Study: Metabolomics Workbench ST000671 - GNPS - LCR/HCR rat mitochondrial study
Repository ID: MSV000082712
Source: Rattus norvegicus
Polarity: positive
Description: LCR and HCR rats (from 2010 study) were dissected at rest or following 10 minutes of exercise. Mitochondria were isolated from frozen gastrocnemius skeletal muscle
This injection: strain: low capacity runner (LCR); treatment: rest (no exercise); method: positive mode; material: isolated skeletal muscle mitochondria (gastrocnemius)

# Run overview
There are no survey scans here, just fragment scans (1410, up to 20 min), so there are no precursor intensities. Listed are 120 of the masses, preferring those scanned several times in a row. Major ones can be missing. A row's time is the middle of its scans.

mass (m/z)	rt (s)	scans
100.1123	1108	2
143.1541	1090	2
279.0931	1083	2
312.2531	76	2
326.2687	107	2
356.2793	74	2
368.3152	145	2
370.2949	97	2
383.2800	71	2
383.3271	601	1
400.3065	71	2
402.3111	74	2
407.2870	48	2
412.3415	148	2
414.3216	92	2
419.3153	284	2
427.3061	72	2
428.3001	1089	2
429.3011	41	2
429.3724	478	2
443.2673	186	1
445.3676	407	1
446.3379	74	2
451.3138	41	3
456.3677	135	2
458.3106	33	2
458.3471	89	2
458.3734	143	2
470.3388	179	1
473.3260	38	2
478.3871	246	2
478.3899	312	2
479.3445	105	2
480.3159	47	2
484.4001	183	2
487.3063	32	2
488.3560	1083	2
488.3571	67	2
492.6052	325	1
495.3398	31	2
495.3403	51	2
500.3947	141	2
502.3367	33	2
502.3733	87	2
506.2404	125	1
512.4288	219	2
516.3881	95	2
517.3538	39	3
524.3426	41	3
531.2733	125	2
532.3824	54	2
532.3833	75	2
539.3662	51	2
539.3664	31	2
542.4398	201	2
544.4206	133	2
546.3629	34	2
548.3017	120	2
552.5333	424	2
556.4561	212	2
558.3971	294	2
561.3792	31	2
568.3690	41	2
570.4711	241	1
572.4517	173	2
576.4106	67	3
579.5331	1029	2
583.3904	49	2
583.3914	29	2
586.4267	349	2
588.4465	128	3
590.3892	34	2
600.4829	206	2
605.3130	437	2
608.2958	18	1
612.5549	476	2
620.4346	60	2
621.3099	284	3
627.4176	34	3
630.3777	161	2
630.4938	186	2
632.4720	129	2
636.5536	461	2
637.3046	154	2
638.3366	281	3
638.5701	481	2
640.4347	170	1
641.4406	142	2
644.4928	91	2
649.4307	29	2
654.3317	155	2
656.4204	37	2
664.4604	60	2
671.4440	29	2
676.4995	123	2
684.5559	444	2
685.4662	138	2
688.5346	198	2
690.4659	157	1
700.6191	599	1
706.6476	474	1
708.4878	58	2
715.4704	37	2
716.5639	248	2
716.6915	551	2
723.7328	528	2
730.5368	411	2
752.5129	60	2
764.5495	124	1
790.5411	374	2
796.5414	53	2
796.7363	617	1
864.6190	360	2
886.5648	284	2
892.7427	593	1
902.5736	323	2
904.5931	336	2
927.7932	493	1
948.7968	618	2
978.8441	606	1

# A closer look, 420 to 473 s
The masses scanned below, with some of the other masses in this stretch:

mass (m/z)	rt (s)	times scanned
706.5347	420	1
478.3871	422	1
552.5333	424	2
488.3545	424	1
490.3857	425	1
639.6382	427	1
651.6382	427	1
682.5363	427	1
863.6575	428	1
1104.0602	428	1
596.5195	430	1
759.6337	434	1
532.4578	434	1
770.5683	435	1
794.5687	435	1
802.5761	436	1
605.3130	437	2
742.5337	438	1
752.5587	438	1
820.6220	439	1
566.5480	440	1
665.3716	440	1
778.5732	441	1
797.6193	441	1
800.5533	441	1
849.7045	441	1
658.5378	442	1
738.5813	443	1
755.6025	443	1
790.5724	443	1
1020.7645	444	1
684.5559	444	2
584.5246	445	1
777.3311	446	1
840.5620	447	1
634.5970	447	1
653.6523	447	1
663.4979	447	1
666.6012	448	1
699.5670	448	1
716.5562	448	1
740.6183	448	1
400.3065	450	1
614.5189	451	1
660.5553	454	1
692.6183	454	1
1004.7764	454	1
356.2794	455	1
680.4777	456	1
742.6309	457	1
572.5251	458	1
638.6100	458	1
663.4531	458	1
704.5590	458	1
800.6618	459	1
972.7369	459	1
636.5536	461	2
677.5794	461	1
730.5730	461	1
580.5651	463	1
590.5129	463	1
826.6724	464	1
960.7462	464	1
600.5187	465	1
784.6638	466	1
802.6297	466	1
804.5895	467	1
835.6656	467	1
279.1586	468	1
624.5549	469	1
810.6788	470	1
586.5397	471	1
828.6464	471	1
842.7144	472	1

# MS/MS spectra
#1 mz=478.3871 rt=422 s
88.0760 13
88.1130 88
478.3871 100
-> Tentative composition C29H52NO4+. Estimated probability 0.74.
Peak assignments: 88.0760 = C4H10NO+ | 88.1130 = C5H14N+ | 478.3871 = precursor

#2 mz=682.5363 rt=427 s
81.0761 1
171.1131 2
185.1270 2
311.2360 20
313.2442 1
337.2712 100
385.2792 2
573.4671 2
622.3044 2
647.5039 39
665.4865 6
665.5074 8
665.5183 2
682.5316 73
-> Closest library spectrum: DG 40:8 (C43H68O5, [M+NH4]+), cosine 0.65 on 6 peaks; too weak to name it. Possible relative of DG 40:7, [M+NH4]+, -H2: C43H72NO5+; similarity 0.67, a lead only. Ranked ion formulas (unconfirmed): C38H72N3O7+ 0.21. Precursor loses H2O + NH3 to 647.5039.

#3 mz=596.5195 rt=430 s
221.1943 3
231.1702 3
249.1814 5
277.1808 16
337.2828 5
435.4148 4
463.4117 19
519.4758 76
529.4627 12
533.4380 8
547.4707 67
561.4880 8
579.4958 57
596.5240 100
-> Tentative composition C36H70NO5+. Estimated probability 0.62.
Peak assignments: 277.1808 = C17H25O3+ | 463.4117 = C30H55O3+ | 519.4758 = C34H63O3+ | 529.4627 = C35H61O3+ | 547.4707 = C35H63O4+ | 561.4880 = C36H65O4+ | 579.4958 = C36H67O5+ | 596.5240 = precursor

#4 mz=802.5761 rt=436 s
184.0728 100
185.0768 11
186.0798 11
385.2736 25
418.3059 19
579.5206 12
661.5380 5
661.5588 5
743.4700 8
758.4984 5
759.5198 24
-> Composition C47H81NO7P+; not identified further. Estimated probability 0.91. Class: Glycerophospholipids. A better scan would help confirm this.
Peak assignments: 184.0728 = C5H15NO4P+ | 418.3059 = C22H45NO4P+ | 661.5588 = C45H73O3+ | 759.5198 = C44H74NO7P+•

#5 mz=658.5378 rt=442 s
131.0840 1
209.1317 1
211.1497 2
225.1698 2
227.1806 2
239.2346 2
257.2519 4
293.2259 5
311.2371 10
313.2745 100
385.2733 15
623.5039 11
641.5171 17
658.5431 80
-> Level 3: DG 16:0_22:6 | C41H68O5 | [M+NH4]+.
Peak assignments: 293.2259 = C22H29+ | 311.2371 = C22H31O+ | 313.2745 = C19H37O3+ | 385.2733 = C25H37O3+ | 623.5039 = C41H67O4+ | 641.5171 = C41H69O5+ | 658.5431 = precursor

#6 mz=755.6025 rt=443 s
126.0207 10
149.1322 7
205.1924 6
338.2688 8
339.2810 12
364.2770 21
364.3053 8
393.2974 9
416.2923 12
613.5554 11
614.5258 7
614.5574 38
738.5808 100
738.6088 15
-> Ranked ion formulas (unconfirmed): C43H84N2O6P+ 0.10. Precursor loses NH3 to 738.5808. Fragments with one fitting formula: 149.1322 C11H17+.

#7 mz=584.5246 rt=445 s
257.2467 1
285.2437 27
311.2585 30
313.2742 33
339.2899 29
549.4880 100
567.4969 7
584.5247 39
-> Level 3: DG 32:1 | C35H66O5 | [M+NH4]+. Only the total of carbons and double bonds is known.
Peak assignments: 285.2437 = C17H33O3+ | 311.2585 = C19H35O3+ | 313.2742 = C19H37O3+ | 339.2899 = C21H39O3+ | 549.4880 = C35H65O4+ | 567.4969 = C35H67O5+ | 584.5247 = precursor

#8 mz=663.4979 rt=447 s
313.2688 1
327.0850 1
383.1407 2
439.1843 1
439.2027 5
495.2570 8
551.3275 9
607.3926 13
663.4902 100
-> Tentative composition C41H68NaO5+. Another ion of the same compound would help confirm this.

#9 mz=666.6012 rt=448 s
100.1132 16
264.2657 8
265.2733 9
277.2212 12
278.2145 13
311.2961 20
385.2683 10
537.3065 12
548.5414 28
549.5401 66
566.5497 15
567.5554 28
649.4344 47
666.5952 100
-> Tentative composition C41H80NO5+. Estimated probability 0.79. Class: Glycerolipids.
Peak assignments: 311.2961 = C20H39O2+ | 548.5414 = C36H70NO2+ | 549.5401 = C40H69+ | 566.5497 = C36H72NO3+ | 666.5952 = precursor

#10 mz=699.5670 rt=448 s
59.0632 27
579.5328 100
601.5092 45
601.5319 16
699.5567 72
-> Likely inorganic or metal-containing ion. Estimated probability 0.80.

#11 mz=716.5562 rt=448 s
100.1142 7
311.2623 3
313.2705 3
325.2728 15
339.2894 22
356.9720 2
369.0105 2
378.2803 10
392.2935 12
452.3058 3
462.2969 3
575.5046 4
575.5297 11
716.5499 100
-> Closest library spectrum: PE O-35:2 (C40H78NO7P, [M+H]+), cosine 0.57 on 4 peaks; too weak to name it.

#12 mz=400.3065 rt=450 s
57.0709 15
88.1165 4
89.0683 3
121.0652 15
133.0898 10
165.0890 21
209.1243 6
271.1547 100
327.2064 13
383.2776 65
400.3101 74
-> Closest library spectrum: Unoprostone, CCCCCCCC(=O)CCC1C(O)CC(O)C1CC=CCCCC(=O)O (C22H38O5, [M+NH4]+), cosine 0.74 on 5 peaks; too weak to name it. Ranked ion formulas (unconfirmed): C22H42NO5+ 0.33. Fragments with one fitting formula: 57.0709 C4H9+.

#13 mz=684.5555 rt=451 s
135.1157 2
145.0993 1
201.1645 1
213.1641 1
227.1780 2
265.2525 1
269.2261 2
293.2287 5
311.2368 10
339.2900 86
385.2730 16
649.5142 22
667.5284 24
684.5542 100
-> diacylglycerol; DG 18:1_22:6; C43H70O5; [M+NH4]+.
Peak assignments: 311.2368 = C22H31O+ | 339.2900 = C21H39O3+ | 385.2730 = C25H37O3+ | 649.5142 = C43H69O4+ | 667.5284 = C43H71O5+ | 684.5542 = precursor

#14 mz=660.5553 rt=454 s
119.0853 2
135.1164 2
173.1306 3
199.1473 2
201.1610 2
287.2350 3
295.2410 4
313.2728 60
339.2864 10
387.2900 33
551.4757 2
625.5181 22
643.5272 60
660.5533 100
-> Lipid: DG 16:0_22:5 (C41H70O5, [M+NH4]+). Chain lengths come from the fragments; sn-positions and double-bond positions are open.
Peak assignments: 287.2350 = C20H31O+ | 295.2410 = C22H31+ | 313.2728 = C19H37O3+ | 387.2900 = C25H39O3+ | 625.5181 = C41H69O4+ | 643.5272 = C41H71O5+ | 660.5533 = precursor

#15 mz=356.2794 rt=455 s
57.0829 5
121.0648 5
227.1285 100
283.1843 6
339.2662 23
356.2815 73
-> Tentative composition C20H38NO4+. Estimated probability 0.77.
Peak assignments: 121.0648 = C8H9O+ | 227.1285 = C12H19O4+ | 356.2815 = precursor

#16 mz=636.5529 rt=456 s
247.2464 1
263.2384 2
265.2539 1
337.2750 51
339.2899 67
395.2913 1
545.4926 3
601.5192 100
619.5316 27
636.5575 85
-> diacylglycerol; DG 18:1_18:2; C39H70O5; [M+NH4]+.
Peak assignments: 337.2750 = C21H37O3+ | 339.2899 = C21H39O3+ | 601.5192 = C39H69O4+ | 619.5316 = C39H71O5+ | 636.5575 = precursor

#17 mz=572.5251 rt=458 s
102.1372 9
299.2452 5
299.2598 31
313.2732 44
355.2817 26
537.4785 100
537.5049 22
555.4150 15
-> Composition C34H70NO5+; not identified further.

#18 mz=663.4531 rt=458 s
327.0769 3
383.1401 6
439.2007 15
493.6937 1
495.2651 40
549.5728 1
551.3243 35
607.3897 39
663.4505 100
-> C42H63O4P, seen as [M+H]+. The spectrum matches Tris(2,4-di-tert-butylphenyl)phosphate, CC(C)(C)c1ccc(OP(=O)(Oc2ccc(C(C)(C)C)cc2C(C)(C)C)Oc2ccc(C(C)(C)C)cc2C(C)(C)C)c(C(C)(C)C)c1 (MSI level 2). Class: Organic acids and derivatives > Organic phosphoric acids and derivatives.
Peak assignments: 383.1401 = C22H24O4P+ | 439.2007 = C26H32O4P+ | 495.2651 = C30H40O4P+ | 551.3243 = C34H48O4P+ | 607.3897 = C38H56O4P+ | 663.4505 = precursor

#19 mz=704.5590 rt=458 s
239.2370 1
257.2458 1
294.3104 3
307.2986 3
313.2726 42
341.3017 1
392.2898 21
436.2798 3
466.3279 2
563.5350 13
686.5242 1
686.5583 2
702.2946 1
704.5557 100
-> C39H79NO7P+; most likely C39H78NO7P as [M+H]+. No structure assigned. Estimated probability 1.00. Class: Glycerophospholipids.
Peak assignments: 307.2986 = C21H39O+ | 313.2726 = C19H37O3+ | 392.2898 = C20H43NO4P+ | 436.2798 = C21H43NO6P+ | 704.5557 = precursor

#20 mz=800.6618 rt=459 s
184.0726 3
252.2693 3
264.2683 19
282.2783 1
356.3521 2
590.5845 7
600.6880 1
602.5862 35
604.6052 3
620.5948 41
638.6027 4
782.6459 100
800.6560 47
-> C46H90NO9+; most likely C46H89NO9 as [M+H]+. No structure assigned. Estimated probability 1.00. Class: Fatty Acyls.
Peak assignments: 264.2683 = C18H34N+ | 590.5845 = C39H76NO2+ | 602.5862 = C40H76NO2+ | 620.5948 = C40H78NO3+ | 782.6459 = C46H88NO8+ | 800.6560 = precursor

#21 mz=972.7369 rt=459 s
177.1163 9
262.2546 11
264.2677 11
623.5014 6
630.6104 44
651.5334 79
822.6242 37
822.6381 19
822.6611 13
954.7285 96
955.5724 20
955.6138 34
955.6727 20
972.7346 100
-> Likely the lipid Hex2Cer 42:2;O2 (C54H101NO13, [M+H]+).

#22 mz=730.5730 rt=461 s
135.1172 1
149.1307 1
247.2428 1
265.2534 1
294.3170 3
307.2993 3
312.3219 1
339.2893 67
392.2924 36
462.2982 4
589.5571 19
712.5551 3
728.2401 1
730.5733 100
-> Composition C41H81NO7P+; not identified further. Estimated probability 1.00. Class: Glycerophospholipids.
Peak assignments: 307.2993 = C21H39O+ | 339.2893 = C21H39O3+ | 462.2982 = C23H45NO6P+ | 589.5571 = C39H73O3+ | 730.5733 = precursor

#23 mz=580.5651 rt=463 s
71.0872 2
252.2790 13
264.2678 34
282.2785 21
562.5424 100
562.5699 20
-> The fragments point to ceramide: Cer 18:1;O2/19:0, C37H73NO3, [M+H]+. Double-bond positions are not determined.
Peak assignments: 264.2678 = C18H34N+ | 282.2785 = C18H36NO+

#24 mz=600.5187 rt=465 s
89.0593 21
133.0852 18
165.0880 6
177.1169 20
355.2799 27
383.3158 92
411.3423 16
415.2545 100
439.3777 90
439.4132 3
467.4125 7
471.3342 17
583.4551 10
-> [M+NH4]+ of TG 32:0, C35H66O6 (rule-based lipid annotation). Sum composition; the individual chains are not resolved.
Peak assignments: 383.3158 = C23H43O4+ | 439.3777 = C27H51O4+

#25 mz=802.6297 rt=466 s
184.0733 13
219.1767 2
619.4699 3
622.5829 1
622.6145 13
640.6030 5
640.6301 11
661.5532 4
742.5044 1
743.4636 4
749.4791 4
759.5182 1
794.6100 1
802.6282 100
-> PC 37:1, C45H88NO8P, [M+H]+; phosphatidylcholine by its class-specific fragments. Only the total of carbons and double bonds is known.
Peak assignments: 184.0733 = C5H15NO4P+ | 619.4699 = C34H68O7P+ | 622.6145 = C40H80NO3+ | 640.6030 = C43H78NO2+ | 661.5532 = C38H78O6P+ | 802.6282 = precursor

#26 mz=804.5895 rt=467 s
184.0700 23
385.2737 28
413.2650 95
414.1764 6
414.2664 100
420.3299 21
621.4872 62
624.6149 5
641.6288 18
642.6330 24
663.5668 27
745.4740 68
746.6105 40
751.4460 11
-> Tentative composition C47H83NO7P+. A better scan would help confirm this. Estimated probability 0.79.
Peak assignments: 413.2650 = C19H42O7P+ | 414.2664 = C25H36NO4+ | 642.6330 = C44H82O2+•

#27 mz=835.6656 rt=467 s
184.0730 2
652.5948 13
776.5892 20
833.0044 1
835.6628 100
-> [M+Na]+ of SM 42:2;O2, C47H93N2O6P. Estimated probability 0.95.
Peak assignments: 776.5892 = C44H84NNaO6P+ | 835.6628 = precursor

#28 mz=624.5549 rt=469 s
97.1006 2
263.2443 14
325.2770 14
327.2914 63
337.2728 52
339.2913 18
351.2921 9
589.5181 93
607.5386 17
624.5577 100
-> Composition C38H74NO5+; not identified further. Estimated probability 1.00. Class: Glycerolipids.
Peak assignments: 325.2770 = C23H35N+• | 337.2728 = C21H37O3+ | 589.5181 = C38H69O4+ | 624.5577 = precursor

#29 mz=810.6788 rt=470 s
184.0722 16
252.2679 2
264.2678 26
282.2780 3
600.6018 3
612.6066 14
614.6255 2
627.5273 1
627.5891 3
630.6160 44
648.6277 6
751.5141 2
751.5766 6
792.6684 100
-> Tentatively the lipid HexCer 42:2;O2 (C48H91NO8, [M+H]+). Estimated probability 0.55.
Peak assignments: 264.2678 = C18H34N+ | 612.6066 = C42H78NO+ | 630.6160 = C42H80NO2+ | 648.6277 = C42H82NO3+ | 792.6684 = C48H90NO7+

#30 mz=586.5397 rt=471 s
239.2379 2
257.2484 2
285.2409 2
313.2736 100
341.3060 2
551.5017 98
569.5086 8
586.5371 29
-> [M+NH4]+ of DG 16:0_16:0, C35H68O5 (rule-based lipid annotation). The spectrum gives chain length, not branching or attachment site.
Peak assignments: 313.2736 = C19H37O3+ | 551.5017 = C35H67O4+ | 586.5371 = precursor

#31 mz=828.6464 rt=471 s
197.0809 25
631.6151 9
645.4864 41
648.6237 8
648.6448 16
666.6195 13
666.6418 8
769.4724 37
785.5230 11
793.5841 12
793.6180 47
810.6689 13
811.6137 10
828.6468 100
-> Tentative composition C47H91NO8P+. A better scan would help confirm this.

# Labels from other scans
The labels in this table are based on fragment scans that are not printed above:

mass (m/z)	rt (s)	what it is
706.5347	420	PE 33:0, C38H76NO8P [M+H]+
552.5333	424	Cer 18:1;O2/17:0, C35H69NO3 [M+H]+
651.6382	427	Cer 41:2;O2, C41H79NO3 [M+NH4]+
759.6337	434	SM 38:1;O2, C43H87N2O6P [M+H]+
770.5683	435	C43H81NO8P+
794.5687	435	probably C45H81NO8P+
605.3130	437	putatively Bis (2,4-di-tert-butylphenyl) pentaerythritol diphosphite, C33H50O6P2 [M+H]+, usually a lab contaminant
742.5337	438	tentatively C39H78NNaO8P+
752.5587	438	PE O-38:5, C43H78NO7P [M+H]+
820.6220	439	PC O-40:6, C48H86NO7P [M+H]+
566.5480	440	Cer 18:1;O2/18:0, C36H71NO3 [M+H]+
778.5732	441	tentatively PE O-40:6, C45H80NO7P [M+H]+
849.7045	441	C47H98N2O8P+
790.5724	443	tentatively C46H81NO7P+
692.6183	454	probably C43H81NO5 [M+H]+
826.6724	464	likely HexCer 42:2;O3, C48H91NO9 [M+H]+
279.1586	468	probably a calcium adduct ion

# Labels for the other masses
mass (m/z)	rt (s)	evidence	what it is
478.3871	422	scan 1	tentatively C29H52NO4+
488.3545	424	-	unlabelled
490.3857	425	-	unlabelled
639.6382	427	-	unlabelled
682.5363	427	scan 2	unlabelled
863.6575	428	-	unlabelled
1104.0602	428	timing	probably [2M+H]+ of the molecule that gives 552.5333 (Cer 18:1;O2/17:0)
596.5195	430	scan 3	tentatively C36H70NO5+
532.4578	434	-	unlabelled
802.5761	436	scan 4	probably C47H81NO7P+
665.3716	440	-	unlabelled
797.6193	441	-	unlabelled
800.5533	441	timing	probably [M+Na]+ of the molecule that gives 778.5732 (tentatively PE O-40:6)
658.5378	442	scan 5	DG 16:0_22:6, C41H68O5 [M+NH4]+
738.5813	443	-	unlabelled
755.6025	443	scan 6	unlabelled
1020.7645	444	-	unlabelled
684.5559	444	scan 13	DG 18:1_22:6, C43H70O5 [M+NH4]+
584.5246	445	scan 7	DG 32:1, C35H66O5 [M+NH4]+
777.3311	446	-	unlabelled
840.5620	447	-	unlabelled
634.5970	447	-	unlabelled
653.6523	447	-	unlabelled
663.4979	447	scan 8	tentatively C41H68NaO5+
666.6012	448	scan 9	tentatively C41H80NO5+
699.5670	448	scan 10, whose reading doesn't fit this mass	unlabelled
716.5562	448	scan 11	unlabelled
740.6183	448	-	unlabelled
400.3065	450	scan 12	unlabelled
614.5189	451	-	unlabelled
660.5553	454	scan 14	DG 16:0_22:5, C41H70O5 [M+NH4]+
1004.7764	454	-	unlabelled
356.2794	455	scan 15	tentatively C20H38NO4+
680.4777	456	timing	probably [M+NH4]+ of the molecule that gives 663.4531 (putatively Tris(2,4-di-tert-butylphenyl)phosphate), usually a lab contaminant
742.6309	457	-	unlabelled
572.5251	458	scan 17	probably C34H70NO5+
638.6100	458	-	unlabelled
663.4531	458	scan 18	putatively Tris(2,4-di-tert-butylphenyl)phosphate, C42H63O4P [M+H]+, usually a lab contaminant
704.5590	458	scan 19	probably C39H78NO7P [M+H]+
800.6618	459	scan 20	probably C46H89NO9 [M+H]+
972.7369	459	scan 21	likely Hex2Cer 42:2;O2, C54H101NO13 [M+H]+
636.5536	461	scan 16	DG 18:1_18:2, C39H70O5 [M+NH4]+
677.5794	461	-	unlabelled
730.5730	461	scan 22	C41H81NO7P+
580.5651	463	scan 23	Cer 18:1;O2/19:0, C37H73NO3 [M+H]+
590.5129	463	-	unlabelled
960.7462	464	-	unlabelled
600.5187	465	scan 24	TG 32:0, C35H66O6 [M+NH4]+
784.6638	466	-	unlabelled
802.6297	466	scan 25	PC 37:1, C45H88NO8P [M+H]+
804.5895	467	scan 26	tentatively C47H83NO7P+
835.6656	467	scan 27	SM 42:2;O2, C47H93N2O6P [M+Na]+
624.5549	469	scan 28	C38H74NO5+
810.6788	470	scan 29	tentatively HexCer 42:2;O2, C48H91NO8 [M+H]+
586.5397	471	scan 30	DG 16:0_16:0, C35H68O5 [M+NH4]+
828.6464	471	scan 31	tentatively C47H91NO8P+
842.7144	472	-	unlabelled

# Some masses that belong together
- At 424 s, 2 masses probably come from one molecule, Cer 18:1;O2/17:0 (C35H69NO3): 552.5333 [M+H]+ and 1104.0602 [2M+H]+.
- At 441 s, 2 masses probably come from one molecule, tentatively PE O-40:6 (C45H80NO7P): 778.5732 [M+H]+ and 800.5533 [M+Na]+.
- At 458 s, 2 masses probably come from one molecule, putatively Tris(2,4-di-tert-butylphenyl)phosphate (C42H63O4P), usually a lab contaminant: 663.4531 [M+H]+ and 680.4777 [M+NH4]+.